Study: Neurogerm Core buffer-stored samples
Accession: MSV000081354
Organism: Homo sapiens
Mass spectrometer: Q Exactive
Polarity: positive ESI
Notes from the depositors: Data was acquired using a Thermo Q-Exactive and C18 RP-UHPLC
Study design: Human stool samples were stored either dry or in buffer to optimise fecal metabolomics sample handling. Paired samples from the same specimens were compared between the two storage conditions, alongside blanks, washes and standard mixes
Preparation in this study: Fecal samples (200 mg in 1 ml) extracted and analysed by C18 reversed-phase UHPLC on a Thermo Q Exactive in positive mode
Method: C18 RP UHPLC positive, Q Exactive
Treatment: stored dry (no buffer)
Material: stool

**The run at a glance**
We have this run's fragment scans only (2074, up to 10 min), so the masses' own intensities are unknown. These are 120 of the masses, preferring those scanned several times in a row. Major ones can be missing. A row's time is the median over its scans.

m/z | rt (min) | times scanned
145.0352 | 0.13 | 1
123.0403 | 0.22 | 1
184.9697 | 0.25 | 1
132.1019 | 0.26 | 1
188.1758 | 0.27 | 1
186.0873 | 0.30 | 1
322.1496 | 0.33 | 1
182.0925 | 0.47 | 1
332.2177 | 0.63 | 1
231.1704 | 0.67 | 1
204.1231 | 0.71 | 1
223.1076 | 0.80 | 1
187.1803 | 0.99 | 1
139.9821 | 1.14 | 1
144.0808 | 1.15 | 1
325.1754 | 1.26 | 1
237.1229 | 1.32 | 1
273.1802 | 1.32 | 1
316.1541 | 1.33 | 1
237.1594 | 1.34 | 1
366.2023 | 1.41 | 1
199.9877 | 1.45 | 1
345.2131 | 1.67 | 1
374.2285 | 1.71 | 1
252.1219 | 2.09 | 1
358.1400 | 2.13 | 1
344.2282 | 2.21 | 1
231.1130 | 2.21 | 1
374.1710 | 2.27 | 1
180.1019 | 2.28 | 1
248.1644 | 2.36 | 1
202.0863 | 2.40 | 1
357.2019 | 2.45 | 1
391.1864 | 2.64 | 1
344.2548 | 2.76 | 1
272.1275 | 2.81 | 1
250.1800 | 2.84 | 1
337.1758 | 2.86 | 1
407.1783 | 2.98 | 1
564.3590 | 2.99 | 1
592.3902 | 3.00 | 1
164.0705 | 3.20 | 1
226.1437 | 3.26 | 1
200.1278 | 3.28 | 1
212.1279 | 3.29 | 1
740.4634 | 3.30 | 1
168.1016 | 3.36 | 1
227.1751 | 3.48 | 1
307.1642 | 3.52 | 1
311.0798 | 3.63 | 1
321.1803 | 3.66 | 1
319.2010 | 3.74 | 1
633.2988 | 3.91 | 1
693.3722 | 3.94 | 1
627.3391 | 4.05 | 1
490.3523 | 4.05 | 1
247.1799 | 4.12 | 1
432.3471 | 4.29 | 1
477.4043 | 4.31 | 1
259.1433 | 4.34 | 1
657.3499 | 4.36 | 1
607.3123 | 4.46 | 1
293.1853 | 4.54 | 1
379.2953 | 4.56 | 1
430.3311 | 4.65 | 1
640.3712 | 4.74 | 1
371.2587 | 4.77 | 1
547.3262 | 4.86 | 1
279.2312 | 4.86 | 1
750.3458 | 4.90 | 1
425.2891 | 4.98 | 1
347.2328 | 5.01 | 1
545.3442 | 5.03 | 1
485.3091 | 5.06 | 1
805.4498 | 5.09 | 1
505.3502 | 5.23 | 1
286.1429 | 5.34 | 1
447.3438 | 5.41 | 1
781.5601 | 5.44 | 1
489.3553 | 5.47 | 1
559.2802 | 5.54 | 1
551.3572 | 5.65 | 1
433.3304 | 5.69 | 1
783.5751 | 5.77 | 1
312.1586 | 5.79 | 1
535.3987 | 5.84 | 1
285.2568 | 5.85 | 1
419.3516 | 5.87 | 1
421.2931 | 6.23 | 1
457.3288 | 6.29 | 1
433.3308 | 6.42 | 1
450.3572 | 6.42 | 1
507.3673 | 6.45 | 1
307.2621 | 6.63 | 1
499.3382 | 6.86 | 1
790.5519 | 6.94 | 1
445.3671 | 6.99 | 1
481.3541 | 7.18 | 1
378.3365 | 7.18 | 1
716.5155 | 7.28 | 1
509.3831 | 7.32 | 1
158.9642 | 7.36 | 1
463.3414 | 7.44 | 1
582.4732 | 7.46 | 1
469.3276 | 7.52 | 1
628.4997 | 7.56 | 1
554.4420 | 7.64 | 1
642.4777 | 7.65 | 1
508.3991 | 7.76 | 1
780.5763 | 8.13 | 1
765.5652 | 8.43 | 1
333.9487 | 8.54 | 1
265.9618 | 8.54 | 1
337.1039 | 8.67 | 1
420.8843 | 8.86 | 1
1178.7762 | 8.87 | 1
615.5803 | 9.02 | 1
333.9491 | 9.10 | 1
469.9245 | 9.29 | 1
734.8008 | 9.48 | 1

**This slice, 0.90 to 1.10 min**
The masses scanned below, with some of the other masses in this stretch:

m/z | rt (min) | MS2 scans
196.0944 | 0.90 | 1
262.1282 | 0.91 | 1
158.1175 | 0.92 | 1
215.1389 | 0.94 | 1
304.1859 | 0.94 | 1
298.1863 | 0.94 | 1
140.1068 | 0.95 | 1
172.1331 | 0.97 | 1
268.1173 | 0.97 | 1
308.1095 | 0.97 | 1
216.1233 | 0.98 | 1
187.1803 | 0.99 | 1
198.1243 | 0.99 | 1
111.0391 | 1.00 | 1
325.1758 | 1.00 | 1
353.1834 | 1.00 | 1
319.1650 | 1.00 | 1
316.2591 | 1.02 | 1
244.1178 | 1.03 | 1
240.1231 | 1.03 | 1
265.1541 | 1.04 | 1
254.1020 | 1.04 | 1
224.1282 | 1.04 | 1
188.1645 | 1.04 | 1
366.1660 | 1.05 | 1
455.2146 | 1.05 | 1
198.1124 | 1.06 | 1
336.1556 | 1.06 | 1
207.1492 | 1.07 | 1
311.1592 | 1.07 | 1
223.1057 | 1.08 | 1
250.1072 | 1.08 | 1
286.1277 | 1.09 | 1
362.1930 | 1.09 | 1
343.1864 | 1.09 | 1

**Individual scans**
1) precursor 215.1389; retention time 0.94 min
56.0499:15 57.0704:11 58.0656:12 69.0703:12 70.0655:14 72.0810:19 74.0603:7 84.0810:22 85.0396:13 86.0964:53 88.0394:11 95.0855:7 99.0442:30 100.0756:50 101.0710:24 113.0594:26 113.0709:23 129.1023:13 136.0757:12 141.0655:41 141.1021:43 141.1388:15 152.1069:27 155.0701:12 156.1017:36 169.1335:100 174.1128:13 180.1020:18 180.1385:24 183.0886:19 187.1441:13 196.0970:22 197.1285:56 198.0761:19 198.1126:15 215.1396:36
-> Likely formula C10H18N2O3 ([M+H]+, ion C10H19N2O3+).
Possible structures for C10H18N2O3 [M+H]+ (probability):
20% CC(C)CC1NC(=O)C(C(C)O)NC1=O
7% 3-butan-2-yl-6-(1-hydroxyethyl)piperazine-2,5-dione, CCC(C)C1NC(=O)C(C(C)O)NC1=O (in silico)
5% Dethiobiotin, CC1NC(=O)NC1CCCCCC(=O)O
68% other
Assigned peaks:
56.0499 = C3H6N+
57.0704 = C4H9+
58.0656 = C3H8N+
69.0703 = C5H9+
70.0655 = C4H8N+
72.0810 = C4H10N+
74.0603 = C3H8NO+
84.0810 = C5H10N+
85.0396 = C3H5N2O+
86.0964 = C5H12N+
88.0394 = C3H6NO2+
95.0855 = C7H11+
99.0442 = C5H7O2+
100.0756 = C5H10NO+
101.0710 = C4H9N2O+
113.0594 = C6H9O2+
113.0709 = C5H9N2O+
129.1023 = C6H13N2O+
136.0757 = C8H10NO+
141.0655 = C6H9N2O2+
141.1021 = C7H13N2O+
141.1388 = C8H17N2+
152.1069 = C9H14NO+
155.0701 = C8H11O3+
156.1017 = C8H14NO2+
169.1335 = C9H17N2O+
174.1128 = C8H16NO3+
180.1020 = C10H14NO2+
183.0886 = C9H13NO3+•
187.1441 = C9H19N2O2+
197.1285 = C10H17N2O2+
198.1126 = C10H16NO3+
215.1396 = precursor

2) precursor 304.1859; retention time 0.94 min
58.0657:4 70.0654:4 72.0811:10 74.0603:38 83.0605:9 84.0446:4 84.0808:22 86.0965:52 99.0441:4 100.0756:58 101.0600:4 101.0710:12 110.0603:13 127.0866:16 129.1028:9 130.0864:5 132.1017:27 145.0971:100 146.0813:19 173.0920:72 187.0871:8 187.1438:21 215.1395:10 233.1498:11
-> Likely formula C13H25N3O5 ([M+H]+, ion C13H26N3O5+). Class: Polypeptides.
Possible structures for C13H25N3O5 [M+H]+ (probability):
11% Ala-Thr-Leu, CC(C)CC(NC(=O)C(NC(=O)C(C)N)C(C)O)C(=O)O
6% Thr-Ala-Leu, CC(C)CC(NC(=O)C(C)NC(=O)C(N)C(C)O)C(=O)O
4% Ala-Thr-Ile, CCC(C)C(NC(=O)C(NC(=O)C(C)N)C(C)O)C(=O)O
79% other
Assigned peaks:
58.0657 = C3H8N+
70.0654 = C4H8N+
72.0811 = C4H10N+
74.0603 = C3H8NO+
83.0605 = C4H7N2+
84.0446 = C4H6NO+
84.0808 = C5H10N+
86.0965 = C5H12N+
99.0441 = C5H7O2+
100.0756 = C5H10NO+
101.0600 = C5H9O2+
101.0710 = C4H9N2O+
110.0603 = C6H8NO+
127.0866 = C6H11N2O+
129.1028 = C6H13N2O+
130.0864 = C6H12NO2+
132.1017 = C6H14NO2+
145.0971 = C6H13N2O2+
146.0813 = C6H12NO3+
173.0920 = C7H13N2O3+
187.0871 = C11H11N2O+
187.1438 = C9H19N2O2+
215.1395 = C10H19N2O3+
233.1498 = C10H21N2O4+

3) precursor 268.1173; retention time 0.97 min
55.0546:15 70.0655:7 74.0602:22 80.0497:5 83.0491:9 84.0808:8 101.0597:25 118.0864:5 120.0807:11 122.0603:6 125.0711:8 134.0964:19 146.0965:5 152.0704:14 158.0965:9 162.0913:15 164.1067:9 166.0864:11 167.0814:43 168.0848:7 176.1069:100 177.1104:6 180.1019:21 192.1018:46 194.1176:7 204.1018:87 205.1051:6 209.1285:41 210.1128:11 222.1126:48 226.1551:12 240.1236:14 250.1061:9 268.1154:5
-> The ion is C13H18NO5+.
Assigned peaks:
55.0546 = C4H7+
70.0655 = C4H8N+
74.0602 = C3H8NO+
80.0497 = C5H6N+
83.0491 = C5H7O+
84.0808 = C5H10N+
101.0597 = C5H9O2+
118.0864 = C5H12NO2+
120.0807 = C8H10N+
122.0603 = C7H8NO+
134.0964 = C9H12N+
146.0965 = C10H12N+
152.0704 = C8H10NO2+
158.0965 = C11H12N+
162.0913 = C10H12NO+
164.1067 = C10H14NO+
166.0864 = C9H12NO2+
176.1069 = C11H14NO+
180.1019 = C10H14NO2+
192.1018 = C11H14NO2+
194.1176 = C11H16NO2+
204.1018 = C12H14NO2+
210.1128 = C11H16NO3+
222.1126 = C12H16NO3+
240.1236 = C12H18NO4+
250.1061 = C13H16NO4+
268.1154 = precursor

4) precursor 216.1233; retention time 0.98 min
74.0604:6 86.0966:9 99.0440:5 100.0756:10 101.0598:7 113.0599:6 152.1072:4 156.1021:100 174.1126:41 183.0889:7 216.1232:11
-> The ion is C10H18NO4+.
Assigned peaks:
74.0604 = C3H8NO+
86.0966 = C5H12N+
99.0440 = C5H7O2+
100.0756 = C5H10NO+
101.0598 = C5H9O2+
113.0599 = C6H9O2+
152.1072 = C9H14NO+
156.1021 = C8H14NO2+
174.1126 = C8H16NO3+
216.1232 = precursor

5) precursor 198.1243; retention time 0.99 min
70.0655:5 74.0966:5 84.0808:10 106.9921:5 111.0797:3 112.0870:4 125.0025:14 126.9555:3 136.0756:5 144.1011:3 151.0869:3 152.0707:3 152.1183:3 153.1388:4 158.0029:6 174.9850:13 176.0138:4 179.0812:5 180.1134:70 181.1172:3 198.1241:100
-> Tentative composition C9H16N3O2+. This spectrum alone may not be enough to confirm it.
Assigned peaks:
70.0655 = C4H8N+
74.0966 = C4H12N+
84.0808 = C5H10N+
111.0797 = C7H11O+
112.0870 = C5H10N3+
136.0756 = C8H10NO+
144.1011 = C7H14NO2+
151.0869 = C8H11N2O+
152.0707 = C8H10NO2+
152.1183 = C8H14N3+
180.1134 = C9H14N3O+
198.1241 = precursor

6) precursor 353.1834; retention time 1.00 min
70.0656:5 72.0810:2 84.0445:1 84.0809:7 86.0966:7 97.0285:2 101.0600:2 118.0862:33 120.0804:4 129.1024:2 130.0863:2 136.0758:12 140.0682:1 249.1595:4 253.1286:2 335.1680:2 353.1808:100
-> Fragments with one fitting formula: 136.0758 C8H10NO+, 130.0863 C6H12NO2+, 120.0804 C8H10N+, 118.0862 C5H12NO2+, 101.0600 C5H9O2+, 86.0966 C5H12N+, 84.0809 C5H10N+, 72.0810 C4H10N+, 70.0656 C4H8N+. Formula: undetermined. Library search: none.

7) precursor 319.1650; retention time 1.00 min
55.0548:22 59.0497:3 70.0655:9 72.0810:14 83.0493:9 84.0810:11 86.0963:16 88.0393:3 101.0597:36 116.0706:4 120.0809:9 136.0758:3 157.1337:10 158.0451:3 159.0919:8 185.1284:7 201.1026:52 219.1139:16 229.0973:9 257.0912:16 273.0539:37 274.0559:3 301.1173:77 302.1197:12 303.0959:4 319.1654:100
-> Fragments with one fitting formula: 159.0919 C10H11N2+, 157.1337 C8H17N2O+, 120.0809 C8H10N+, 116.0706 C5H10NO2+, 101.0597 C5H9O2+, 86.0963 C5H12N+, 84.0810 C5H10N+, 83.0493 C5H7O+, 72.0810 C4H10N+, 70.0655 C4H8N+, 55.0548 C4H7+. Formula: undetermined. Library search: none.

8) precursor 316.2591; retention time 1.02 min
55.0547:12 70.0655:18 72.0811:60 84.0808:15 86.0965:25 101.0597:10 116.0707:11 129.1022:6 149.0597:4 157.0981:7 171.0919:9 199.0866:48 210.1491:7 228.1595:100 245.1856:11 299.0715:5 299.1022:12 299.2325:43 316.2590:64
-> Likely formula C16H33N3O3 ([M+H]+, ion C16H34N3O3+).
Possible structures for C16H33N3O3 [M+H]+ (probability):
14% NCCCCNCCCNC(=O)CCCCCCCC(=O)O (in silico)
6% NCCCNCCCCNC(=O)CCCCCCCC(=O)O (in silico)
80% other
Assigned peaks:
55.0547 = C4H7+
70.0655 = C4H8N+
72.0811 = C4H10N+
84.0808 = C5H10N+
86.0965 = C5H12N+
101.0597 = C5H9O2+
116.0707 = C5H10NO2+
129.1022 = C6H13N2O+
149.0597 = C9H9O2+
157.0981 = C7H13N2O2+
228.1595 = C12H22NO3+
245.1856 = C12H25N2O3+
299.2325 = C16H31N2O3+
316.2590 = precursor

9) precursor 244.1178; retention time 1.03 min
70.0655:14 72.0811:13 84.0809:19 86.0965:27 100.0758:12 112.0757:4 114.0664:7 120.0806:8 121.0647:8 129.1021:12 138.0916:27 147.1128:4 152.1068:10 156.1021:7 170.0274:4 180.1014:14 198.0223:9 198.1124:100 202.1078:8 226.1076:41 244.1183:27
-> Likely formula C11H17NO5 ([M+H]+, ion C11H18NO5+). Class: Carboxylic acids and derivatives.
Possible structures for C11H17NO5 [M+H]+ (probability):
11% CC(C)C(NC(=O)CC=CCC(=O)O)C(=O)O (in silico)
89% other
Assigned peaks:
70.0655 = C4H8N+
72.0811 = C4H10N+
84.0809 = C5H10N+
86.0965 = C5H12N+
100.0758 = C5H10NO+
112.0757 = C6H10NO+
120.0806 = C8H10N+
121.0647 = C8H9O+
138.0916 = C8H12NO+
152.1068 = C9H14NO+
156.1021 = C8H14NO2+
180.1014 = C10H14NO2+
198.1124 = C10H16NO3+
202.1078 = C9H16NO4+
226.1076 = C11H16NO4+
244.1183 = precursor

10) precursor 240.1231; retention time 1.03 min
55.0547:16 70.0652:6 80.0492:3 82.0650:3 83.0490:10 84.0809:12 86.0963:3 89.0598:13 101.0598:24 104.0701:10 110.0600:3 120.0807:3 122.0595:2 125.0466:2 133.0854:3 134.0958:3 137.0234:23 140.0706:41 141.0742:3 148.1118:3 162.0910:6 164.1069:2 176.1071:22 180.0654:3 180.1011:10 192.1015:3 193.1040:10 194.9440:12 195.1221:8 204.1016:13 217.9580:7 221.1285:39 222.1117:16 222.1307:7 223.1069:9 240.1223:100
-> Likely formula C12H17NO4 ([M+H]+, ion C12H18NO4+).
Assigned peaks:
55.0547 = C4H7+
70.0652 = C4H8N+
80.0492 = C5H6N+
82.0650 = C5H8N+
83.0490 = C5H7O+
84.0809 = C5H10N+
86.0963 = C5H12N+
89.0598 = C4H9O2+
101.0598 = C5H9O2+
104.0701 = C4H10NO2+
110.0600 = C6H8NO+
120.0807 = C8H10N+
122.0595 = C7H8NO+
133.0854 = C6H13O3+
134.0958 = C9H12N+
137.0234 = C7H5O3+
140.0706 = C7H10NO2+
148.1118 = C10H14N+
162.0910 = C10H12NO+
164.1069 = C10H14NO+
176.1071 = C11H14NO+
180.0654 = C9H10NO3+
180.1011 = C10H14NO2+
192.1015 = C11H14NO2+
204.1016 = C12H14NO2+
222.1117 = C12H16NO3+
240.1223 = precursor

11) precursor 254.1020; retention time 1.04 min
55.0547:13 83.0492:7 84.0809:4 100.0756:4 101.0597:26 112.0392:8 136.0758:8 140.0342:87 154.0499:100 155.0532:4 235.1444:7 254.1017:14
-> The ion is C12H16NO5+. Class: Pyridines and derivatives.
Assigned peaks:
55.0547 = C4H7+
83.0492 = C5H7O+
84.0809 = C5H10N+
100.0756 = C5H10NO+
101.0597 = C5H9O2+
112.0392 = C5H6NO2+
136.0758 = C8H10NO+
140.0342 = C6H6NO3+
154.0499 = C7H8NO3+
254.1017 = precursor

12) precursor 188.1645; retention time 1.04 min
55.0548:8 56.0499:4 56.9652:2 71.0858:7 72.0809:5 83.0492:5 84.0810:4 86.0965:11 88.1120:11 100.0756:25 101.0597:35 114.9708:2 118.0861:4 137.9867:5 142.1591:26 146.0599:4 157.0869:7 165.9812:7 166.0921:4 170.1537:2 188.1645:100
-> Likely formula C10H21NO2 ([M+H]+, ion C10H22NO2+).
Possible structures for C10H21NO2 [M+H]+ (probability):
5% 5-(pentan-2-ylamino)pentanoic acid, CCCC(C)NCCCCC(=O)O
5% 3-methyl-2-(pentan-2-ylamino)butanoic acid, CCCC(C)NC(C(=O)O)C(C)C
90% other
Assigned peaks:
55.0548 = C4H7+
56.0499 = C3H6N+
71.0858 = C5H11+
72.0809 = C4H10N+
83.0492 = C5H7O+
84.0810 = C5H10N+
86.0965 = C5H12N+
88.1120 = C5H14N+
100.0756 = C5H10NO+
101.0597 = C5H9O2+
118.0861 = C5H12NO2+
142.1591 = C9H20N+
170.1537 = C10H20NO+
188.1645 = precursor

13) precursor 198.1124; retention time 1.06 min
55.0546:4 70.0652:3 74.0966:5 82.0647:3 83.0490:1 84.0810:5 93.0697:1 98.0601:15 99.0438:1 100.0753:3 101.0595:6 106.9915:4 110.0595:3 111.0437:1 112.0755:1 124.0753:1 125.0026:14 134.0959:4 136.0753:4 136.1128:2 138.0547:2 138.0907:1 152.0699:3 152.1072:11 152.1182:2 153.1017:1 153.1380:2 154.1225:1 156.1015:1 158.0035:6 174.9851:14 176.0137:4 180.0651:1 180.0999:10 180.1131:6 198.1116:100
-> The ion is C10H16NO3+.
Assigned peaks:
55.0546 = C4H7+
70.0652 = C4H8N+
74.0966 = C4H12N+
82.0647 = C5H8N+
83.0490 = C5H7O+
84.0810 = C5H10N+
93.0697 = C7H9+
98.0601 = C5H8NO+
99.0438 = C5H7O2+
100.0753 = C5H10NO+
101.0595 = C5H9O2+
110.0595 = C6H8NO+
111.0437 = C6H7O2+
112.0755 = C6H10NO+
124.0753 = C7H10NO+
134.0959 = C9H12N+
136.0753 = C8H10NO+
136.1128 = C9H14N+
138.0547 = C7H8NO2+
138.0907 = C8H12NO+
152.0699 = C8H10NO2+
152.1072 = C9H14NO+
154.1225 = C9H16NO+
156.1015 = C8H14NO2+
198.1116 = precursor

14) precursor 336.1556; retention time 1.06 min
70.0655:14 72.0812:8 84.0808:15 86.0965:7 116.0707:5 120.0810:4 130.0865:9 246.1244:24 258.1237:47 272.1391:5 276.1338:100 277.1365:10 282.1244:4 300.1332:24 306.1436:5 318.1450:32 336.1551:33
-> Likely formula C16H21N3O5 ([M+H]+, ion C16H22N3O5+).
Assigned peaks:
70.0655 = C4H8N+
72.0812 = C4H10N+
84.0808 = C5H10N+
86.0965 = C5H12N+
116.0707 = C5H10NO2+
120.0810 = C8H10N+
130.0865 = C6H12NO2+
246.1244 = C13H16N3O2+
258.1237 = C14H16N3O2+
272.1391 = C15H18N3O2+
276.1338 = C14H18N3O3+
282.1244 = C16H16N3O2+
300.1332 = C16H18N3O3+
306.1436 = C15H20N3O4+
318.1450 = C16H20N3O4+
336.1551 = precursor

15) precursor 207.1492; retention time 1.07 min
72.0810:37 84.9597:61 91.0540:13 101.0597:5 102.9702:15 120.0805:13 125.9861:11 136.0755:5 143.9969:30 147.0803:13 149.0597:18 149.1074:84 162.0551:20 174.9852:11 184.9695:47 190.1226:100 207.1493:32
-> Likely formula C12H18N2O ([M+H]+, ion C12H19N2O+). Class: Benzene and substituted derivatives.
Possible structures for C12H18N2O [M+H]+ (probability):
22% N-(4-aminobutyl)-2-phenylacetamide, NCCCCNC(=O)Cc1ccccc1 (in silico)
78% other
Assigned peaks:
72.0810 = C4H10N+
91.0540 = C7H7+
120.0805 = C8H10N+
136.0755 = C8H10NO+
147.0803 = C10H11O+
149.1074 = C9H13N2+
190.1226 = C12H16NO+
207.1493 = precursor

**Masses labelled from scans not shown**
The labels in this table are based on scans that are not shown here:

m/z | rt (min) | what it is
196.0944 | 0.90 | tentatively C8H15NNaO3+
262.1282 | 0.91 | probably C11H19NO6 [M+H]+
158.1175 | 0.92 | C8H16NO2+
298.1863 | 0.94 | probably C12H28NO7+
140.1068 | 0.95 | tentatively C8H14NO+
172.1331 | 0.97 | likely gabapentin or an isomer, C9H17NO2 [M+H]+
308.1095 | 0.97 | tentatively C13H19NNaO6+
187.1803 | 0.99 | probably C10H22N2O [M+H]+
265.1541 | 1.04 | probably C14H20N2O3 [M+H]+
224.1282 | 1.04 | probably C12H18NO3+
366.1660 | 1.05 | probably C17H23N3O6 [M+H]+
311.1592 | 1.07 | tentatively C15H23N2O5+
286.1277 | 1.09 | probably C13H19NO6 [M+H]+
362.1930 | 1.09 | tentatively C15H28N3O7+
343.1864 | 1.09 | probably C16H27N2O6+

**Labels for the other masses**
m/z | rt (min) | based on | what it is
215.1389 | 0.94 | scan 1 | probably C10H18N2O3 [M+H]+
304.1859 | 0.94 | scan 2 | probably C13H25N3O5 [M+H]+
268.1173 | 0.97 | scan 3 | C13H18NO5+
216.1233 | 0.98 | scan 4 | C10H18NO4+
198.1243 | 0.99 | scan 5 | tentatively C9H16N3O2+
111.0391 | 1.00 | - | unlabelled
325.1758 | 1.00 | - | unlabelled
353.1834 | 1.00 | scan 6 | unlabelled
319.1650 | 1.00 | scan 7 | unlabelled
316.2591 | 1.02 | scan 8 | probably C16H33N3O3 [M+H]+
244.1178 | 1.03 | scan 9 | probably C11H17NO5 [M+H]+
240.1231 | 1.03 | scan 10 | probably C12H17NO4 [M+H]+
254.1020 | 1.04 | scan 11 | C12H16NO5+
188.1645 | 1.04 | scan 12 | probably C10H21NO2 [M+H]+
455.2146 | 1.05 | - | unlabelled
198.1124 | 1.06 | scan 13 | C10H16NO3+
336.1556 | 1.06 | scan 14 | probably C16H21N3O5 [M+H]+
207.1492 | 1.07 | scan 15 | probably C12H18N2O [M+H]+
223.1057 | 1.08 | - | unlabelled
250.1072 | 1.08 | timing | probably [M+H-2H2O]+ of the molecule that gives 286.1277 (C13H19NO6)

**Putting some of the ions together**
- At 1.09 min, 2 masses probably come from one molecule, C13H19NO6: 286.1277 [M+H]+ and 250.1072 [M+H-2H2O]+.